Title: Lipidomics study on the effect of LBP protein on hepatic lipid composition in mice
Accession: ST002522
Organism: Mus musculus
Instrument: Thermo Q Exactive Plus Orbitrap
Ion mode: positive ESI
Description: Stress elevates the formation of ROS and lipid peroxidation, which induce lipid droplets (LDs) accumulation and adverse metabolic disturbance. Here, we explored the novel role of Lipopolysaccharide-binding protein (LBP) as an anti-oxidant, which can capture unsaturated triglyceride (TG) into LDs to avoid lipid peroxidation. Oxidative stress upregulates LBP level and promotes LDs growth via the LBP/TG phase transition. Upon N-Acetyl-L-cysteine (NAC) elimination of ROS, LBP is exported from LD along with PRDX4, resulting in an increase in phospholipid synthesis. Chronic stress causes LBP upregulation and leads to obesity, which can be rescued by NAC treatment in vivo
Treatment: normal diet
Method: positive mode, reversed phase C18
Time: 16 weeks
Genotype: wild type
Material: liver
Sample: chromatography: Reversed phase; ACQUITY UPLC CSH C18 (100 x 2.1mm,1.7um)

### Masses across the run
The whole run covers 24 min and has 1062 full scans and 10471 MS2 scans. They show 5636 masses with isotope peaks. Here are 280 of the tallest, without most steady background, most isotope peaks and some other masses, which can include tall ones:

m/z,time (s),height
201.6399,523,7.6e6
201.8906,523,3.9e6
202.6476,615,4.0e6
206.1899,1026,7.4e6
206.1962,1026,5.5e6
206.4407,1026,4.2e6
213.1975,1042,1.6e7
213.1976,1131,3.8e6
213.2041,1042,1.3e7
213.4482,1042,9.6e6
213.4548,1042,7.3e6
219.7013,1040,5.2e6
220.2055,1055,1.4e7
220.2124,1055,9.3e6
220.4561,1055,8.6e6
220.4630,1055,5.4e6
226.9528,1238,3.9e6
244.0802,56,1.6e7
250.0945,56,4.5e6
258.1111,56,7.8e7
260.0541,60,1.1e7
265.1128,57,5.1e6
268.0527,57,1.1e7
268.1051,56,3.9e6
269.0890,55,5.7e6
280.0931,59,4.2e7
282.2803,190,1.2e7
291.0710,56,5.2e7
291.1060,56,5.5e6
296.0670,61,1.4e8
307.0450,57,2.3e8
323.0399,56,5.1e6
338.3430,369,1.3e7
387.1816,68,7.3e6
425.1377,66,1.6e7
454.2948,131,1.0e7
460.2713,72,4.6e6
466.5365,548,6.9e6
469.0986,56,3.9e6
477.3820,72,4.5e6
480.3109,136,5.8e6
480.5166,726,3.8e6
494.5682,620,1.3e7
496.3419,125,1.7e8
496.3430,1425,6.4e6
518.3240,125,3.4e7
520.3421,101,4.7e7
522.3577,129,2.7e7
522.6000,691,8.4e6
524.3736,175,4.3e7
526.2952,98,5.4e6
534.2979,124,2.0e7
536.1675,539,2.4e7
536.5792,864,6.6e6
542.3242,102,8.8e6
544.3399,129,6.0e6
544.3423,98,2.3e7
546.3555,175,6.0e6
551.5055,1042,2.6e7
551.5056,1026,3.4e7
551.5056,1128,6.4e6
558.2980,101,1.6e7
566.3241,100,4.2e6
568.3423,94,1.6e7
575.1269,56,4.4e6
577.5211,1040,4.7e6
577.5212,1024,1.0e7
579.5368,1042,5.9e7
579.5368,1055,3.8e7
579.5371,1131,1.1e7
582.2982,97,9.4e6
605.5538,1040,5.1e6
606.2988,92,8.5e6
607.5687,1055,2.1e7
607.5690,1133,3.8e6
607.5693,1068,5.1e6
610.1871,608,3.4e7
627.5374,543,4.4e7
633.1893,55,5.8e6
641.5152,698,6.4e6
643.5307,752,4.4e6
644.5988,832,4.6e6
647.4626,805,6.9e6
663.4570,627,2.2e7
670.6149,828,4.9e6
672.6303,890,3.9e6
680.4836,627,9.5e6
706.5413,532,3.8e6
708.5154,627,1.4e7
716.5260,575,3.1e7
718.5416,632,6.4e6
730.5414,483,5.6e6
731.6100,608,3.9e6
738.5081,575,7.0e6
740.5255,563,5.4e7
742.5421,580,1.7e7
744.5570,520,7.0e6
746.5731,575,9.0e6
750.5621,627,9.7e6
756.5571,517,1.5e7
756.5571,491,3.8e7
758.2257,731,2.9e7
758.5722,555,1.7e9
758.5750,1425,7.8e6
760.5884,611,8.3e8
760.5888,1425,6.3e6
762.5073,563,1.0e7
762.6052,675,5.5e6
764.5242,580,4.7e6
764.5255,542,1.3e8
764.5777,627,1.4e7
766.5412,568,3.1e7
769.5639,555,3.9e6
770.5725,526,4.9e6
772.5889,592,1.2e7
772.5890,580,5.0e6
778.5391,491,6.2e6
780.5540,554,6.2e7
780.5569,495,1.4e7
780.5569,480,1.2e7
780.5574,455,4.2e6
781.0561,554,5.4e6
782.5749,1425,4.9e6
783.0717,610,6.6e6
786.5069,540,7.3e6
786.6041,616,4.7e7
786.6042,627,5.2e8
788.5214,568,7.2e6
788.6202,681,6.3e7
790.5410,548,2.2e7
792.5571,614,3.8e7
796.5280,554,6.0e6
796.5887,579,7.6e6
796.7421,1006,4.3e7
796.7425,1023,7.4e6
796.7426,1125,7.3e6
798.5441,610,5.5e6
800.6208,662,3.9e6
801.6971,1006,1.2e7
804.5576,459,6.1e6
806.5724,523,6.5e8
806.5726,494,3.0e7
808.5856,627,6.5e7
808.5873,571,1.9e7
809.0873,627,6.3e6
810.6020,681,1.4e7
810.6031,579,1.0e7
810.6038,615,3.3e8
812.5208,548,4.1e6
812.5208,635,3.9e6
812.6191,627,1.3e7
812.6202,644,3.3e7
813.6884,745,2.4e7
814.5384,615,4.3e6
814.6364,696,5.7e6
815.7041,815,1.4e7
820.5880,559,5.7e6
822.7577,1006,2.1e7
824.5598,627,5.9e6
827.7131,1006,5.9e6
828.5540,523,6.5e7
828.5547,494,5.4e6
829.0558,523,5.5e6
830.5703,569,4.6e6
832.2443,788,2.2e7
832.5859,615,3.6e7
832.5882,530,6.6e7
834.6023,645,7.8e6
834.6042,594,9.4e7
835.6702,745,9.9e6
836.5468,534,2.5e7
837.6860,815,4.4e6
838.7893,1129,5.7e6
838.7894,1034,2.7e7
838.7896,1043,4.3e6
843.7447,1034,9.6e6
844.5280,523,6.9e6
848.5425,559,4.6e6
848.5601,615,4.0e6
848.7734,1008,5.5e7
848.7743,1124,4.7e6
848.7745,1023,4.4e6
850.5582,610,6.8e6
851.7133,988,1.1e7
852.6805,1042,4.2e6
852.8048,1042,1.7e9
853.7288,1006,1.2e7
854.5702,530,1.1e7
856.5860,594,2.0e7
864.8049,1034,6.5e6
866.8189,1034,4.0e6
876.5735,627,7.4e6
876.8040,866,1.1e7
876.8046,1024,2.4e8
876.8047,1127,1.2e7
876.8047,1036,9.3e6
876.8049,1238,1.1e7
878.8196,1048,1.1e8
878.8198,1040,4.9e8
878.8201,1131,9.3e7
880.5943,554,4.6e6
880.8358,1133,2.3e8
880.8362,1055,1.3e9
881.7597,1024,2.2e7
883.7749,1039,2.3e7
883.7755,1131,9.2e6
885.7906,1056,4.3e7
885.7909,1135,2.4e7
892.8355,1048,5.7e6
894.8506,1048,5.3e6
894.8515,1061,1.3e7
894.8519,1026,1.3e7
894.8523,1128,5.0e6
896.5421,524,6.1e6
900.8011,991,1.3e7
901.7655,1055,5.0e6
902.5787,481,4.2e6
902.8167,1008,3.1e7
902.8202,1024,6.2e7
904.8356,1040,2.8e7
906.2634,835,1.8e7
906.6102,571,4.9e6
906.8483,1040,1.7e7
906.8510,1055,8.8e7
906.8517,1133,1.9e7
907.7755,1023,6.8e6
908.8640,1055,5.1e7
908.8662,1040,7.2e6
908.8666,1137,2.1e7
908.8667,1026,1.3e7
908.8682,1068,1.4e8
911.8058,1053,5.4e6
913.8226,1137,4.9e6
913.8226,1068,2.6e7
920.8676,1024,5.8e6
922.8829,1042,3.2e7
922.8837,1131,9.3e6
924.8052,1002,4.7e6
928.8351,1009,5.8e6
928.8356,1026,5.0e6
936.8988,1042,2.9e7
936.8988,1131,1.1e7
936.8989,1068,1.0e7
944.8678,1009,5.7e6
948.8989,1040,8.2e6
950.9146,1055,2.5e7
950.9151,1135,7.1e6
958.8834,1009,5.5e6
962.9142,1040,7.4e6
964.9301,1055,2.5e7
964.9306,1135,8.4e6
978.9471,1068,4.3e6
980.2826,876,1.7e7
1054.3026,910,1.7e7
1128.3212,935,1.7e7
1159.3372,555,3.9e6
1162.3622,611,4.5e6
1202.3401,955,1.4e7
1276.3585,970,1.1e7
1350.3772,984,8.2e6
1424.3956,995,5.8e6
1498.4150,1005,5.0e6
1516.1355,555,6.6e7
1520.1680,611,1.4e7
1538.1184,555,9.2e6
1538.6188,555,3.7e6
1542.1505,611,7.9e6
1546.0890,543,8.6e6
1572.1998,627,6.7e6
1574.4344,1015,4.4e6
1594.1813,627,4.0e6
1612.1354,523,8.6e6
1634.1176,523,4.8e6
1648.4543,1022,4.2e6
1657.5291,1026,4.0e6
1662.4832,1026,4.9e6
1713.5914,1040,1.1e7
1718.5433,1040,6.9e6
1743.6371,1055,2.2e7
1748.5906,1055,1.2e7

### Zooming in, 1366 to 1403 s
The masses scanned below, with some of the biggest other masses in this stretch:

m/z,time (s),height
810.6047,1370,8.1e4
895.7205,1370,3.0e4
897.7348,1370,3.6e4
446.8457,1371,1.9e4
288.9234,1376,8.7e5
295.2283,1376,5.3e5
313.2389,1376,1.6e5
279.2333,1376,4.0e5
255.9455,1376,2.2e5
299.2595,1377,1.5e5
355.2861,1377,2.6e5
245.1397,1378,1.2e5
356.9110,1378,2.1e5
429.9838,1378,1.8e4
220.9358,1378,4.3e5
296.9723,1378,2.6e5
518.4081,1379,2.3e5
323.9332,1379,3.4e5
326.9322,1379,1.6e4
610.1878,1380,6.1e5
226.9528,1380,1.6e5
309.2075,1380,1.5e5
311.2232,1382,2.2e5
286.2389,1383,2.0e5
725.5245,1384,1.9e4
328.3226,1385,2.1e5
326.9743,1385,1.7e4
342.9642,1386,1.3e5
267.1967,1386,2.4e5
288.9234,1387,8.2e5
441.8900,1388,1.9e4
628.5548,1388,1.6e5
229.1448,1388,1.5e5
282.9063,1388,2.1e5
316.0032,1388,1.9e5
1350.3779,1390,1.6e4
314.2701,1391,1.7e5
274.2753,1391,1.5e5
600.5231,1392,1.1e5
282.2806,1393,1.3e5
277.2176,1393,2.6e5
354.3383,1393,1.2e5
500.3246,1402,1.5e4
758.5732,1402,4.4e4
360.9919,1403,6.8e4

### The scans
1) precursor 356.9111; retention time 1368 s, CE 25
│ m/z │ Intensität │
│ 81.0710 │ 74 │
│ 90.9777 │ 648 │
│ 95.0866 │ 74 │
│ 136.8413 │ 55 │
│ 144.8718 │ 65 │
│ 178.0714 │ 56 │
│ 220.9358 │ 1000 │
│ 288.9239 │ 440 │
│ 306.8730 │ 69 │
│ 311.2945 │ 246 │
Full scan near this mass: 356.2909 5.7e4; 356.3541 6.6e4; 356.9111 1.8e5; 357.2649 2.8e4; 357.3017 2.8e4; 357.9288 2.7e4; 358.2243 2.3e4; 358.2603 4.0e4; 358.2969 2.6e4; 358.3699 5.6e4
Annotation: Fragments with one fitting formula: 95.0866 C7H11+, 81.0710 C6H9+.

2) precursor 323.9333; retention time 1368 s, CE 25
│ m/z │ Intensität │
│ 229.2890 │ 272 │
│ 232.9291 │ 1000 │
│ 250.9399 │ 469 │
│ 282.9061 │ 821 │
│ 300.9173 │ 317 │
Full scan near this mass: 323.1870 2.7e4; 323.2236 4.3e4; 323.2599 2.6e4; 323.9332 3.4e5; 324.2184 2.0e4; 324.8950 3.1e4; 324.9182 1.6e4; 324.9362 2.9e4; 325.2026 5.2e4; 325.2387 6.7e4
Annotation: Reads as inorganic or metal-containing ion. (p = 0.80)

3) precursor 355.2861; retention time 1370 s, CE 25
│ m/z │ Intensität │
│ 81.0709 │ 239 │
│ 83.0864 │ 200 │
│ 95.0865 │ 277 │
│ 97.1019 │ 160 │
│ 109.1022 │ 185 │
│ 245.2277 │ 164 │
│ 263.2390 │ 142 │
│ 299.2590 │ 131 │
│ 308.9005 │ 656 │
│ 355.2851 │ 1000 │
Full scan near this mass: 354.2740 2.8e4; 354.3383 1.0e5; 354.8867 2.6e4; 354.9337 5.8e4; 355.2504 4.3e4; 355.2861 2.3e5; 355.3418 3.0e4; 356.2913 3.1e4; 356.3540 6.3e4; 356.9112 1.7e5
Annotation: Fragments with one fitting formula: 109.1022 C8H13+, 97.1019 C7H13+, 95.0865 C7H11+, 83.0864 C6H11+, 81.0709 C6H9+.

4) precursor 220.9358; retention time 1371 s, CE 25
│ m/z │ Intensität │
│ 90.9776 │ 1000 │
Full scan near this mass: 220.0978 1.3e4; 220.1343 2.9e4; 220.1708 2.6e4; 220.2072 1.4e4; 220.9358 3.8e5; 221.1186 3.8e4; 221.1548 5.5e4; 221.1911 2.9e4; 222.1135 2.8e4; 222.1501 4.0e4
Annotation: Reads as inorganic or metal-containing ion. (p = 0.65)

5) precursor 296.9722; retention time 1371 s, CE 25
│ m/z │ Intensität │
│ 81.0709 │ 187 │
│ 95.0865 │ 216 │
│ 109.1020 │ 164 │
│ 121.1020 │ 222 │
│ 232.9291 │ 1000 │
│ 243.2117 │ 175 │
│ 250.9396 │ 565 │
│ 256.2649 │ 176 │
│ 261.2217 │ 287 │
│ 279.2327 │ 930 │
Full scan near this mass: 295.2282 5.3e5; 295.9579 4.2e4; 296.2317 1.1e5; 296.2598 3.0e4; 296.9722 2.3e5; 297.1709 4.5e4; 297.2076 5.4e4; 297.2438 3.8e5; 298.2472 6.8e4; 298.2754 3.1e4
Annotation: Fragments with one fitting formula: 95.0865 C7H11+, 81.0709 C6H9+. The spectrum may be mixed.

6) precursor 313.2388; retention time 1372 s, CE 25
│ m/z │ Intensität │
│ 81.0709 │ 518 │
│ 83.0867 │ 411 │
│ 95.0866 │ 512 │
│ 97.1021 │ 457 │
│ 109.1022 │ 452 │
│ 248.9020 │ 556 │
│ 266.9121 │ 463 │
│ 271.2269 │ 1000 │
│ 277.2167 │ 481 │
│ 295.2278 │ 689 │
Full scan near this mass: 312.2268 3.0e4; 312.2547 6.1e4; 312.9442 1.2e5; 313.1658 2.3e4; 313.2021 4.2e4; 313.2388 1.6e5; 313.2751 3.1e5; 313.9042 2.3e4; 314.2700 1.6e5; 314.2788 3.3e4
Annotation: Composition C18H33O4+; not identified further. The spectrum may be mixed.

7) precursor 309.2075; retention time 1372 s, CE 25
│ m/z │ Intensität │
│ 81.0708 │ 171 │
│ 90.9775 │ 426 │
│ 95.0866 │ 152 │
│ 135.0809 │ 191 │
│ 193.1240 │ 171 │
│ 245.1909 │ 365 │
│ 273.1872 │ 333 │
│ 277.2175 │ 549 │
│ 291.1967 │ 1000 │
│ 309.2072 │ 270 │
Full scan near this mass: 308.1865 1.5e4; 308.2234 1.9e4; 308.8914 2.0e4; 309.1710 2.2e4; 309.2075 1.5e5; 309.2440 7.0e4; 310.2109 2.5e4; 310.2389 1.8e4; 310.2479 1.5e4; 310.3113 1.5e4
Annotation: Composition C18H29O4+; not identified further. The spectrum may be mixed.

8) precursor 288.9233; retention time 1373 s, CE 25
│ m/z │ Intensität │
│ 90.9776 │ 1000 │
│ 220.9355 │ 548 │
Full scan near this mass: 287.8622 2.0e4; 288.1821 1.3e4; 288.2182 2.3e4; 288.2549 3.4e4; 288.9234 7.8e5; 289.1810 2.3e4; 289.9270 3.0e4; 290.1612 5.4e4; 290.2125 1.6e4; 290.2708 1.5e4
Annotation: Reads as inorganic or metal-containing ion. (p = 0.65)

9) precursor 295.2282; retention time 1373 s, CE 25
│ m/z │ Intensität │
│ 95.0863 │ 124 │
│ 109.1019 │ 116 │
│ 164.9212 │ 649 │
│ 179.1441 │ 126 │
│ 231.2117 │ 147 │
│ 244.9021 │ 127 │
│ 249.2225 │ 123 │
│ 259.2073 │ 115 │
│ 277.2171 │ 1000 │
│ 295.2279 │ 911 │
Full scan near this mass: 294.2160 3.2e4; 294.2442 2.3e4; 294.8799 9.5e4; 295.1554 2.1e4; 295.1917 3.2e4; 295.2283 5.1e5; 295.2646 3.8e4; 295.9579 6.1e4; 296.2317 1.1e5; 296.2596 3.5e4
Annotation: Composition C18H31O3+; not identified further.

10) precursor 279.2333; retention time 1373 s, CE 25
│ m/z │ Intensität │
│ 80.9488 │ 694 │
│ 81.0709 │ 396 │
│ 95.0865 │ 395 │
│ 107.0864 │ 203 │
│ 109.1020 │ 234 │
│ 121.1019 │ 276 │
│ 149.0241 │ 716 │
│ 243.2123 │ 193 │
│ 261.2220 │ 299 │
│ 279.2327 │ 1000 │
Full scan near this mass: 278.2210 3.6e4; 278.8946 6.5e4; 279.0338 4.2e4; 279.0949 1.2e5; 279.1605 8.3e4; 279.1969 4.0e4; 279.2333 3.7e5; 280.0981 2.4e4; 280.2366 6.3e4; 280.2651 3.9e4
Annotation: Composition C18H31O2+; not identified further. (p = 1.00) The spectrum may be mixed.
Assigned peaks: 81.0709: C6H9+ | 95.0865: C7H11+ | 107.0864: C8H11+ | 109.1020: C8H13+ | 121.1019: C9H13+ | 243.2123: C18H27+ (2 H2O lost) | 279.2327: C18H31O2+ (precursor)

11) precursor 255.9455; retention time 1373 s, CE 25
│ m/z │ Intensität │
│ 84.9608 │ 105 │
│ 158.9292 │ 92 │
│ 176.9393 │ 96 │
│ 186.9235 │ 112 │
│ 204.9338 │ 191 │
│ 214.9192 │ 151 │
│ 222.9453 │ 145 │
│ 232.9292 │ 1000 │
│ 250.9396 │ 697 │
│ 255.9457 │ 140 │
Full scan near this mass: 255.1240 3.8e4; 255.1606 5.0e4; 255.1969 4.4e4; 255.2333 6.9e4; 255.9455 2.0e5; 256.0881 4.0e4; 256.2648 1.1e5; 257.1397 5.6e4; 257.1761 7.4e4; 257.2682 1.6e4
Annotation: Reads as inorganic or metal-containing ion. (p = 0.80) The spectrum may be mixed.

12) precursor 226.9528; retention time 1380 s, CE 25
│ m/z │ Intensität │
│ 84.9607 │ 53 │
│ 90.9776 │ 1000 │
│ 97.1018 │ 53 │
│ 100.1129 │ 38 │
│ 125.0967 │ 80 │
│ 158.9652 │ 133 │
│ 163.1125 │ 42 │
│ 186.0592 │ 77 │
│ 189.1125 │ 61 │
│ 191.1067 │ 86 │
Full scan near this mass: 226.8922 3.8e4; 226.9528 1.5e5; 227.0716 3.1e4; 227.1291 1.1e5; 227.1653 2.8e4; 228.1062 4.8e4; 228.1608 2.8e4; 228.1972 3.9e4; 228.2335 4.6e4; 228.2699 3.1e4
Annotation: Reads as salt cluster ion. (p = 0.97) The spectrum may be mixed.

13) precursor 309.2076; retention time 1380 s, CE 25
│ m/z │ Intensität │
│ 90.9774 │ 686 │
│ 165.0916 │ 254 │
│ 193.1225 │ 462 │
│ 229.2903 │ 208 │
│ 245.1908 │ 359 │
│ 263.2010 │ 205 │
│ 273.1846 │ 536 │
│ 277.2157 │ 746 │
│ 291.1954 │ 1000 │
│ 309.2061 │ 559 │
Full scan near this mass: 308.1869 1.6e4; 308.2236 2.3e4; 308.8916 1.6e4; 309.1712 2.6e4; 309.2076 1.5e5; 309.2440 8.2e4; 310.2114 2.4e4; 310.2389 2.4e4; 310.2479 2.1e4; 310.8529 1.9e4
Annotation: Unknown. The spectrum may be mixed.

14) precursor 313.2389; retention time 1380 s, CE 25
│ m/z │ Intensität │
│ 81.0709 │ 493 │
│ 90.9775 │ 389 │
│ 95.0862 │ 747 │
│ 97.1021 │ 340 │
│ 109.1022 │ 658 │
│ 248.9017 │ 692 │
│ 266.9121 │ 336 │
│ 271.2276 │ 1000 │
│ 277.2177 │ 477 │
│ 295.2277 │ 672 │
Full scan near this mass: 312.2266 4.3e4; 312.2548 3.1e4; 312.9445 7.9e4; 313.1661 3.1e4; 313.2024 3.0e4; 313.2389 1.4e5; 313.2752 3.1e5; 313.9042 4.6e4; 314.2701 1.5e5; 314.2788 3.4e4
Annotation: Composition C18H33O4+; not identified further. (p = 0.98) The spectrum may be mixed.
Assigned peaks: 81.0709: C6H9+ | 95.0862: C7H11+ | 97.1021: C7H13+ | 109.1022: C8H13+ | 277.2177: C18H29O2+ (2 H2O lost)

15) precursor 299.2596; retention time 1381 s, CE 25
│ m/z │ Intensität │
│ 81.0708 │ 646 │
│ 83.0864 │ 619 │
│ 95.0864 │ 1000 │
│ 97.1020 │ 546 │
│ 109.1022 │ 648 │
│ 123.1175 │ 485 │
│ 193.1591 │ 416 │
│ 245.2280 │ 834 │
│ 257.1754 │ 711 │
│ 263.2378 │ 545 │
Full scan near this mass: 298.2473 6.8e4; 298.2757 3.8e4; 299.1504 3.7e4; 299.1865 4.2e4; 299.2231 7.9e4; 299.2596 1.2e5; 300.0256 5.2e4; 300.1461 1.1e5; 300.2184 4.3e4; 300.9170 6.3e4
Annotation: Likely formula C18H34O3 ([M+H]+, ion C18H35O3+). (p = 0.85) The spectrum may be mixed.
Structure candidates for C18H34O3 [M+H]+, most likely first: FA 18:1+1O, CCCCCCCCC1OC1CCCCCCCC(=O)O (16%) | not listed (84%)
Assigned peaks: 81.0708: C6H9+ | 83.0864: C6H11+ | 95.0864: C7H11+ | 97.1020: C7H13+ | 109.1022: C8H13+ | 123.1175: C9H15+ | 245.2280: C18H29+ (3 H2O lost)

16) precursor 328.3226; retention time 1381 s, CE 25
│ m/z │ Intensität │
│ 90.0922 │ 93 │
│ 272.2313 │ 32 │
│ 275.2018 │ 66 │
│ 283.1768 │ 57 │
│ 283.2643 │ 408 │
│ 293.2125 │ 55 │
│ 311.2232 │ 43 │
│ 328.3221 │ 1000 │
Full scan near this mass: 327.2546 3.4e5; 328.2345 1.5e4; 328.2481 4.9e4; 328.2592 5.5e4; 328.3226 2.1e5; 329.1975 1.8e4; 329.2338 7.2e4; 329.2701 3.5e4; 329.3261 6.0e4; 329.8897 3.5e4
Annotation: Composition C20H42NO2+; not identified further.

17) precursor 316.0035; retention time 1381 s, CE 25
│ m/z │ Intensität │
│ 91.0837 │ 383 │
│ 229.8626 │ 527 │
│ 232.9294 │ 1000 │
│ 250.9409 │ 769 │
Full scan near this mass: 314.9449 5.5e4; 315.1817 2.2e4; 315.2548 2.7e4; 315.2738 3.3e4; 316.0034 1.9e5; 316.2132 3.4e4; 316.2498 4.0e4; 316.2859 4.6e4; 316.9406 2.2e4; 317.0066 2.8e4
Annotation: Reads as inorganic or metal-containing ion. (p = 0.65)

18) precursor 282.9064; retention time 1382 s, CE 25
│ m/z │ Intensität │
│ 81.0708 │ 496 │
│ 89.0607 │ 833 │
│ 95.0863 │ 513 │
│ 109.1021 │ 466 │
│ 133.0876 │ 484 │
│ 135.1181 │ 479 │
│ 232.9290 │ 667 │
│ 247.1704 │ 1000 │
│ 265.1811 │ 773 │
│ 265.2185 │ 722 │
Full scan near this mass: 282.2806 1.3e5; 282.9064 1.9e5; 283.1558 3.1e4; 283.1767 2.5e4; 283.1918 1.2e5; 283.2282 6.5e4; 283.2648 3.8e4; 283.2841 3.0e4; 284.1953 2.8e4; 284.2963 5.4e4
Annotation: Fragments with one fitting formula: 81.0708 C6H9+. The spectrum may be mixed.

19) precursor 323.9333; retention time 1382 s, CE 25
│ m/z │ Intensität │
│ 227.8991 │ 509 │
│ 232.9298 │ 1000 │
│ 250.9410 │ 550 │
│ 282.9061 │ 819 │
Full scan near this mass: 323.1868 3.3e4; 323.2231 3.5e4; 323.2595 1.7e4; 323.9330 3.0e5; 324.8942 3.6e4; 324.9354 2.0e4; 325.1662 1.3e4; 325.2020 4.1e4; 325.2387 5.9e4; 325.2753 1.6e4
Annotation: Reads as inorganic or metal-containing ion. (p = 0.80)

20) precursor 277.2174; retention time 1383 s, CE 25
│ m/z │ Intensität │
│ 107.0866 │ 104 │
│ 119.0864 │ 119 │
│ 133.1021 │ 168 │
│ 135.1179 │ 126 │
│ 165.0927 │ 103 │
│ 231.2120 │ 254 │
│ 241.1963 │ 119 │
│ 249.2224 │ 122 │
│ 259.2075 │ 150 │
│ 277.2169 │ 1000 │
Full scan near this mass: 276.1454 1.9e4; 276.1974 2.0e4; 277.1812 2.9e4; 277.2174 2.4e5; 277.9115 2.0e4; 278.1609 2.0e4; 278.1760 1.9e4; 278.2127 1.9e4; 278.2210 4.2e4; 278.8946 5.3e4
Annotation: [M+H]+ of C18H28O2. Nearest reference: FA 18:4; the fit is partial.
Assigned peaks: 107.0866: C8H11+ | 119.0864: C9H11+ | 133.1021: C10H13+ | 135.1179: C10H15+ | 231.2120: C17H27+ (CH2O2 lost) | 241.1963: C18H25+ (2 H2O lost) | 259.2075: C18H27O+ (H2O lost) | 277.2169: C18H29O2+ (precursor)

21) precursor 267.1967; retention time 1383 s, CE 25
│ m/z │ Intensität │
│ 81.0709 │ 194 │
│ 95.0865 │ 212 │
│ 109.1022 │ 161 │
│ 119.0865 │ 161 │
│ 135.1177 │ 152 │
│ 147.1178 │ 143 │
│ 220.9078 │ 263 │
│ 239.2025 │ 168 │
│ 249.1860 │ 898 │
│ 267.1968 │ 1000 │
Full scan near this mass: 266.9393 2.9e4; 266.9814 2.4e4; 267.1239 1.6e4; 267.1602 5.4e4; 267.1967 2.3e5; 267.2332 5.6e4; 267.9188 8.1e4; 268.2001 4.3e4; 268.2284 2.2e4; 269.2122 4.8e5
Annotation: Composition C16H27O3+; not identified further. (p = 1.00).
Assigned peaks: 81.0709: C6H9+ | 95.0865: C7H11+ | 109.1022: C8H13+ | 119.0865: C9H11+ | 135.1177: C10H15+ | 147.1178: C11H15+ | 239.2025: C15H27O2+ (CO lost) | 267.1968: C16H27O3+ (precursor)

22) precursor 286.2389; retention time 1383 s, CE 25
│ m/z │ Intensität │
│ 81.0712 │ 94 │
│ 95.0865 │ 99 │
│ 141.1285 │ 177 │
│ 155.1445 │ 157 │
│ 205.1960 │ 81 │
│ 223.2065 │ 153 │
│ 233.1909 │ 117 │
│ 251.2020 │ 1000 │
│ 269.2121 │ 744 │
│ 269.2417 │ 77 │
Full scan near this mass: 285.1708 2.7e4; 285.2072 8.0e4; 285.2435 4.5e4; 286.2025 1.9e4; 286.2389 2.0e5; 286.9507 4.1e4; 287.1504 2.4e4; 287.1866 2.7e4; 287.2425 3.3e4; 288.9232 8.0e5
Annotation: Likely formula C16H28O3 ([M+NH4]+, ion C16H32NO3+). (p = 0.85).
Assigned peaks: 81.0712: C6H9+ | 95.0865: C7H11+ | 141.1285: C9H17O+ | 155.1445: C10H19O+ | 205.1960: C15H25+ | 251.2020: C16H27O2+ (H2O + NH3 lost)

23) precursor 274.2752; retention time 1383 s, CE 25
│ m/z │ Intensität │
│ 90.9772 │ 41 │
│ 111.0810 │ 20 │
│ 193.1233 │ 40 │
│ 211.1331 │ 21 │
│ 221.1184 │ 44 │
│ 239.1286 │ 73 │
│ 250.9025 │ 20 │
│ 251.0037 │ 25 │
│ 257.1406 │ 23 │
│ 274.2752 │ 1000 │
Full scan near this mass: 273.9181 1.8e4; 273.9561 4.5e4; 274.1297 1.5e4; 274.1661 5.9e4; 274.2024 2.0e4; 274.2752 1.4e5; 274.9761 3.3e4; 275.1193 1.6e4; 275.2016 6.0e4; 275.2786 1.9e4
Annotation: Ion formula probably C16H36NO2+. The spectrum may be mixed.

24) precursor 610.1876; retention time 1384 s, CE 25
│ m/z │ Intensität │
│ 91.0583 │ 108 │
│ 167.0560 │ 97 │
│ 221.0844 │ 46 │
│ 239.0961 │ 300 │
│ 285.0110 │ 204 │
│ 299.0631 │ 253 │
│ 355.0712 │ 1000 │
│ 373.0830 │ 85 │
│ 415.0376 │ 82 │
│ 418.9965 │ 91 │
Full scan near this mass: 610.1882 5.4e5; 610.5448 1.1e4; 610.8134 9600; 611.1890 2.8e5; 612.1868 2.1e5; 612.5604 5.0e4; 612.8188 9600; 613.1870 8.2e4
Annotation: Reads as siloxane background ion. (p = 0.95)

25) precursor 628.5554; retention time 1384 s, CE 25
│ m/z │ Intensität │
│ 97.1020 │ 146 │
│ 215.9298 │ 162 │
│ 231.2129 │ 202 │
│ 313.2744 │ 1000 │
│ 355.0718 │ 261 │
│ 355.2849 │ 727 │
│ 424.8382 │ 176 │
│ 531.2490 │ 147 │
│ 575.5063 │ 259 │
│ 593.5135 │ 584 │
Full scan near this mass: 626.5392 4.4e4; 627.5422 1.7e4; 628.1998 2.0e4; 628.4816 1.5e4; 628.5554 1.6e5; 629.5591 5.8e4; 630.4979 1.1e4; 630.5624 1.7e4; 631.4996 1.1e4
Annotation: Ion formula probably C37H74NO6+. This scan alone may not settle the call.

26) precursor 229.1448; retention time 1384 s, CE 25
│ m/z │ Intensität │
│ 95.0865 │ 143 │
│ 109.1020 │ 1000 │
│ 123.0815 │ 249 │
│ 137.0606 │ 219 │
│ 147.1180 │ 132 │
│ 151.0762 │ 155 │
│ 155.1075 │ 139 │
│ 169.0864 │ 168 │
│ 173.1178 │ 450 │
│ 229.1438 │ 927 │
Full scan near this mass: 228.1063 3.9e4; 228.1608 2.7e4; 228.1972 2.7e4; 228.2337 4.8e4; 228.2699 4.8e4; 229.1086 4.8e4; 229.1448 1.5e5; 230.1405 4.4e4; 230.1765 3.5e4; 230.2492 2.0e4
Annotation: Fragments with one fitting formula: 123.0815 C8H11O+, 109.1020 C8H13+, 95.0865 C7H11+.

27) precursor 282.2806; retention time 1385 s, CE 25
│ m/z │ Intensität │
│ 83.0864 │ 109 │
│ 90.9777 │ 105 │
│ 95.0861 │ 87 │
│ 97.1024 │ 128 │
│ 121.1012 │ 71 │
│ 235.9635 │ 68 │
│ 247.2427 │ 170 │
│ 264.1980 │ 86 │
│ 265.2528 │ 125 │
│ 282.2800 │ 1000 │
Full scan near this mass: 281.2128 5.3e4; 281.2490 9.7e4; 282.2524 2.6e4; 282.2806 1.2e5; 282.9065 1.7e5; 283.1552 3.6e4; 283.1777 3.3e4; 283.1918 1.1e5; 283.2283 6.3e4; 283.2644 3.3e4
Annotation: Composition C18H36NO+; not identified further.

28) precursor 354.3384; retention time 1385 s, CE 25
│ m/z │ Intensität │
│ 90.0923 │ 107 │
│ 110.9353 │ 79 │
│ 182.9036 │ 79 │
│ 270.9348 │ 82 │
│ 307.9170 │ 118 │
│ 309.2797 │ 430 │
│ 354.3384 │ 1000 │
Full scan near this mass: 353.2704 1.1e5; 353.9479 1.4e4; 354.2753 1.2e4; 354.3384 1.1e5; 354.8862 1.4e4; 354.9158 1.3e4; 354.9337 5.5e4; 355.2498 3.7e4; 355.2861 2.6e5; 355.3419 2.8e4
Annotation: Ion formula probably C22H44NO2+. This scan alone may not settle the call.

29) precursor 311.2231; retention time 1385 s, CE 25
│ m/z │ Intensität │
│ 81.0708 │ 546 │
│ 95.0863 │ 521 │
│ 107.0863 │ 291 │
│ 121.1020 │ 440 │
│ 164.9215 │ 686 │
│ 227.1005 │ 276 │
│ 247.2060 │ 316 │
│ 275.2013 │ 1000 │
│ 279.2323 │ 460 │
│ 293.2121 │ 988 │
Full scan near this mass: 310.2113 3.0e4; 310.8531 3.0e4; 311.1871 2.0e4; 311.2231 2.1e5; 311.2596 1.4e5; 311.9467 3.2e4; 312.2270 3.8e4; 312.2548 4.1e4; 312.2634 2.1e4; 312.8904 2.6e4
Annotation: Composition C18H31O4+; not identified further. (p = 0.97) The spectrum may be mixed.
Assigned peaks: 81.0708: C6H9+ | 95.0863: C7H11+ | 107.0863: C8H11+ | 121.1020: C9H13+

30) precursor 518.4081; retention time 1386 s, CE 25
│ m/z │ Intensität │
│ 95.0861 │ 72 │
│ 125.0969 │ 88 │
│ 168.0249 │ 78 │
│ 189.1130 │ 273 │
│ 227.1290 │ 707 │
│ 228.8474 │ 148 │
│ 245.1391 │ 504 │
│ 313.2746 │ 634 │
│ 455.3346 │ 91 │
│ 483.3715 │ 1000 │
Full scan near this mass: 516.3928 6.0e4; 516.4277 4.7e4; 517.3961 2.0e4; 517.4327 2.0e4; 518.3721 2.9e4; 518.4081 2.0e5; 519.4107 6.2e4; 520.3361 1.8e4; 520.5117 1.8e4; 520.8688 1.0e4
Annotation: Ion formula probably C28H56NO7+.
Assigned peaks: 95.0861: C7H11+ | 125.0969: C8H13O+ | 189.1130: C9H17O4+ | 227.1290: C12H19O4+ | 483.3715: C28H51O6+ (H2O + NH3 lost)

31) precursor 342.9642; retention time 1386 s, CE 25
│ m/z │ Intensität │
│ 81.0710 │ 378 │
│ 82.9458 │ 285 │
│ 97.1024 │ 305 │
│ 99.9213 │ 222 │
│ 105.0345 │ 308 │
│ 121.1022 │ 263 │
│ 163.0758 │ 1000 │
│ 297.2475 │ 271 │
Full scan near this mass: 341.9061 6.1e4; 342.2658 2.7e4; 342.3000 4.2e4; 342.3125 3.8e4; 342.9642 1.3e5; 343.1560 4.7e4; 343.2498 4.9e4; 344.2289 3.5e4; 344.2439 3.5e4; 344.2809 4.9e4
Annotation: Fragments with one fitting formula: 121.1022 C9H13+, 97.1024 C7H13+, 81.0710 C6H9+. The spectrum may be mixed.

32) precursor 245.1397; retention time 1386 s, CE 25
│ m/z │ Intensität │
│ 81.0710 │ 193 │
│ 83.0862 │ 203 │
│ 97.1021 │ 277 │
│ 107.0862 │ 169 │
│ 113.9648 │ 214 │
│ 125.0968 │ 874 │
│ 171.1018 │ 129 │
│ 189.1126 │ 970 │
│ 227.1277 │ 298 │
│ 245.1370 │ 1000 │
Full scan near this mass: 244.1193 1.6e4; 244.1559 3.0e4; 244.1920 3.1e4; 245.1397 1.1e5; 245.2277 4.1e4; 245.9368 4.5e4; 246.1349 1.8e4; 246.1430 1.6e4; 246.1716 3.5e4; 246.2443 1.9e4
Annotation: Mass differences fit C6H10O5 to 83.0862. Fragments with one fitting formula: 125.0968 C8H13O+, 107.0862 C8H11+, 97.1021 C7H13+, 83.0862 C6H11+, 81.0710 C6H9+.

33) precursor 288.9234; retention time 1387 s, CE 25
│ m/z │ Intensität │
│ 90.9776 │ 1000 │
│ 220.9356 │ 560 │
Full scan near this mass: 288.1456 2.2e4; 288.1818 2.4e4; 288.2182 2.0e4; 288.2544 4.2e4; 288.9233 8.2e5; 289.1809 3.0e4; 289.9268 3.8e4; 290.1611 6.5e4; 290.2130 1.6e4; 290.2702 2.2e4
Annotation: Reads as inorganic or metal-containing ion. (p = 0.65)

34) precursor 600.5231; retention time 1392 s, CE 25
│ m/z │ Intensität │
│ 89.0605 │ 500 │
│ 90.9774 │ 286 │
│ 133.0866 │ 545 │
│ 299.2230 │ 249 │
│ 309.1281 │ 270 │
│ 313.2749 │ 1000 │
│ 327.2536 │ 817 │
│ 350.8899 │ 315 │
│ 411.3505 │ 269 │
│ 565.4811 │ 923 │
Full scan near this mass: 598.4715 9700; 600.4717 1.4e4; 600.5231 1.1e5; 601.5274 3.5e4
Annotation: Ion formula probably C35H70NO6+. The call may need more than this one scan.

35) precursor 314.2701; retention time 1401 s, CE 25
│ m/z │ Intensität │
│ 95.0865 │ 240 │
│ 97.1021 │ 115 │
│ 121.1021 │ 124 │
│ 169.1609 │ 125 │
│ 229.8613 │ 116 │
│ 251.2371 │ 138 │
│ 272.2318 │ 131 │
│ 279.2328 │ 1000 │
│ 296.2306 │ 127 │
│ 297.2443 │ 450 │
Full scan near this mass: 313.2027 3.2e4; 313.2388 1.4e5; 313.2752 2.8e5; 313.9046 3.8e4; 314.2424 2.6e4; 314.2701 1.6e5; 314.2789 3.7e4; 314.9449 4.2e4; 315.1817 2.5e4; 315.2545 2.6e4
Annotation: Composition C18H36NO3+; not identified further. This scan alone may not settle the call.

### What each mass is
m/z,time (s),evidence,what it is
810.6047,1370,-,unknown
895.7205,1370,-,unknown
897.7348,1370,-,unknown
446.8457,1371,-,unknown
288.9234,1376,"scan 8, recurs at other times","probably an inorganic or metal-containing ion (perhaps background, or a peak's tail)"
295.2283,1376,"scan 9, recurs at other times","probably C18H31O3+ (perhaps background, or a peak's tail)"
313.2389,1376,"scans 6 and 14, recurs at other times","probably C18H33O4+ (the spectrum may be mixed) (perhaps background, or a peak's tail)"
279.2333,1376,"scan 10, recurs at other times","C18H31O2+ (the spectrum may be mixed) (perhaps background, or a peak's tail)"
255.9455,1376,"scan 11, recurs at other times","probably an inorganic or metal-containing ion (perhaps background, or a peak's tail)"
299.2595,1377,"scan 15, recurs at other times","probably C18H34O3 [M+H]+ (the spectrum may be mixed) (perhaps background, or a peak's tail)"
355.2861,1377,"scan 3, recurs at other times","unknown (perhaps background, or a peak's tail)"
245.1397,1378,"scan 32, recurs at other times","unknown (perhaps background, or a peak's tail)"
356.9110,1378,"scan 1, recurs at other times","unknown (perhaps background, or a peak's tail)"
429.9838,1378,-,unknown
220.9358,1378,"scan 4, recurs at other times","probably an inorganic or metal-containing ion (perhaps background, or a peak's tail)"
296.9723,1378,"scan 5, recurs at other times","unknown (perhaps background, or a peak's tail)"
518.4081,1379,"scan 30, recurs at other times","tentatively C28H56NO7+ (perhaps background, or a peak's tail)"
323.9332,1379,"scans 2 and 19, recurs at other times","probably an inorganic or metal-containing ion (perhaps background, or a peak's tail)"
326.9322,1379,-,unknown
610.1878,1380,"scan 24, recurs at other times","probably a siloxane background ion (perhaps background, or a peak's tail)"
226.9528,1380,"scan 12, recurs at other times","probably a salt cluster ion (perhaps background, or a peak's tail)"
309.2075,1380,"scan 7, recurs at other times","probably C18H29O4+ (the spectrum may be mixed) (perhaps background, or a peak's tail)"
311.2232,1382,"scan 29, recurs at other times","C18H31O4+ (the spectrum may be mixed) (perhaps background, or a peak's tail)"
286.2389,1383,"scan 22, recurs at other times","probably C16H28O3 [M+NH4]+ (perhaps background, or a peak's tail)"
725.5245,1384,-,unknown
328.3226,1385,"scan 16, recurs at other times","probably C20H42NO2+ (perhaps background, or a peak's tail)"
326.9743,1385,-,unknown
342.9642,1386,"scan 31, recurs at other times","unknown (perhaps background, or a peak's tail)"
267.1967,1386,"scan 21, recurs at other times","C16H27O3+ (perhaps background, or a peak's tail)"
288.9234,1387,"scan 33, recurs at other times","probably an inorganic or metal-containing ion (perhaps background, or a peak's tail)"
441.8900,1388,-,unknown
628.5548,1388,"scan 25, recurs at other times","tentatively C37H74NO6+ (perhaps background, or a peak's tail)"
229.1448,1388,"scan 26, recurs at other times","unknown (perhaps background, or a peak's tail)"
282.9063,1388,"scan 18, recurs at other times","unknown (perhaps background, or a peak's tail)"
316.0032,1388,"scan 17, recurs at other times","probably an inorganic or metal-containing ion (perhaps background, or a peak's tail)"
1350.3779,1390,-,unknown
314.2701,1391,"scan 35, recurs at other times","probably C18H36NO3+ (perhaps background, or a peak's tail)"
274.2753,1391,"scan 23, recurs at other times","tentatively C16H36NO2+ (the spectrum may be mixed) (perhaps background, or a peak's tail)"
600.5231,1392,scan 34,tentatively C35H70NO6+
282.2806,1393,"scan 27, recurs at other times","probably C18H36NO+ (perhaps background, or a peak's tail)"
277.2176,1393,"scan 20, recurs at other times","tentatively FA 18:4 or an isomer, C18H28O2 [M+H]+ (perhaps background, or a peak's tail)"
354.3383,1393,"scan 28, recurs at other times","tentatively C22H44NO2+ (perhaps background, or a peak's tail)"
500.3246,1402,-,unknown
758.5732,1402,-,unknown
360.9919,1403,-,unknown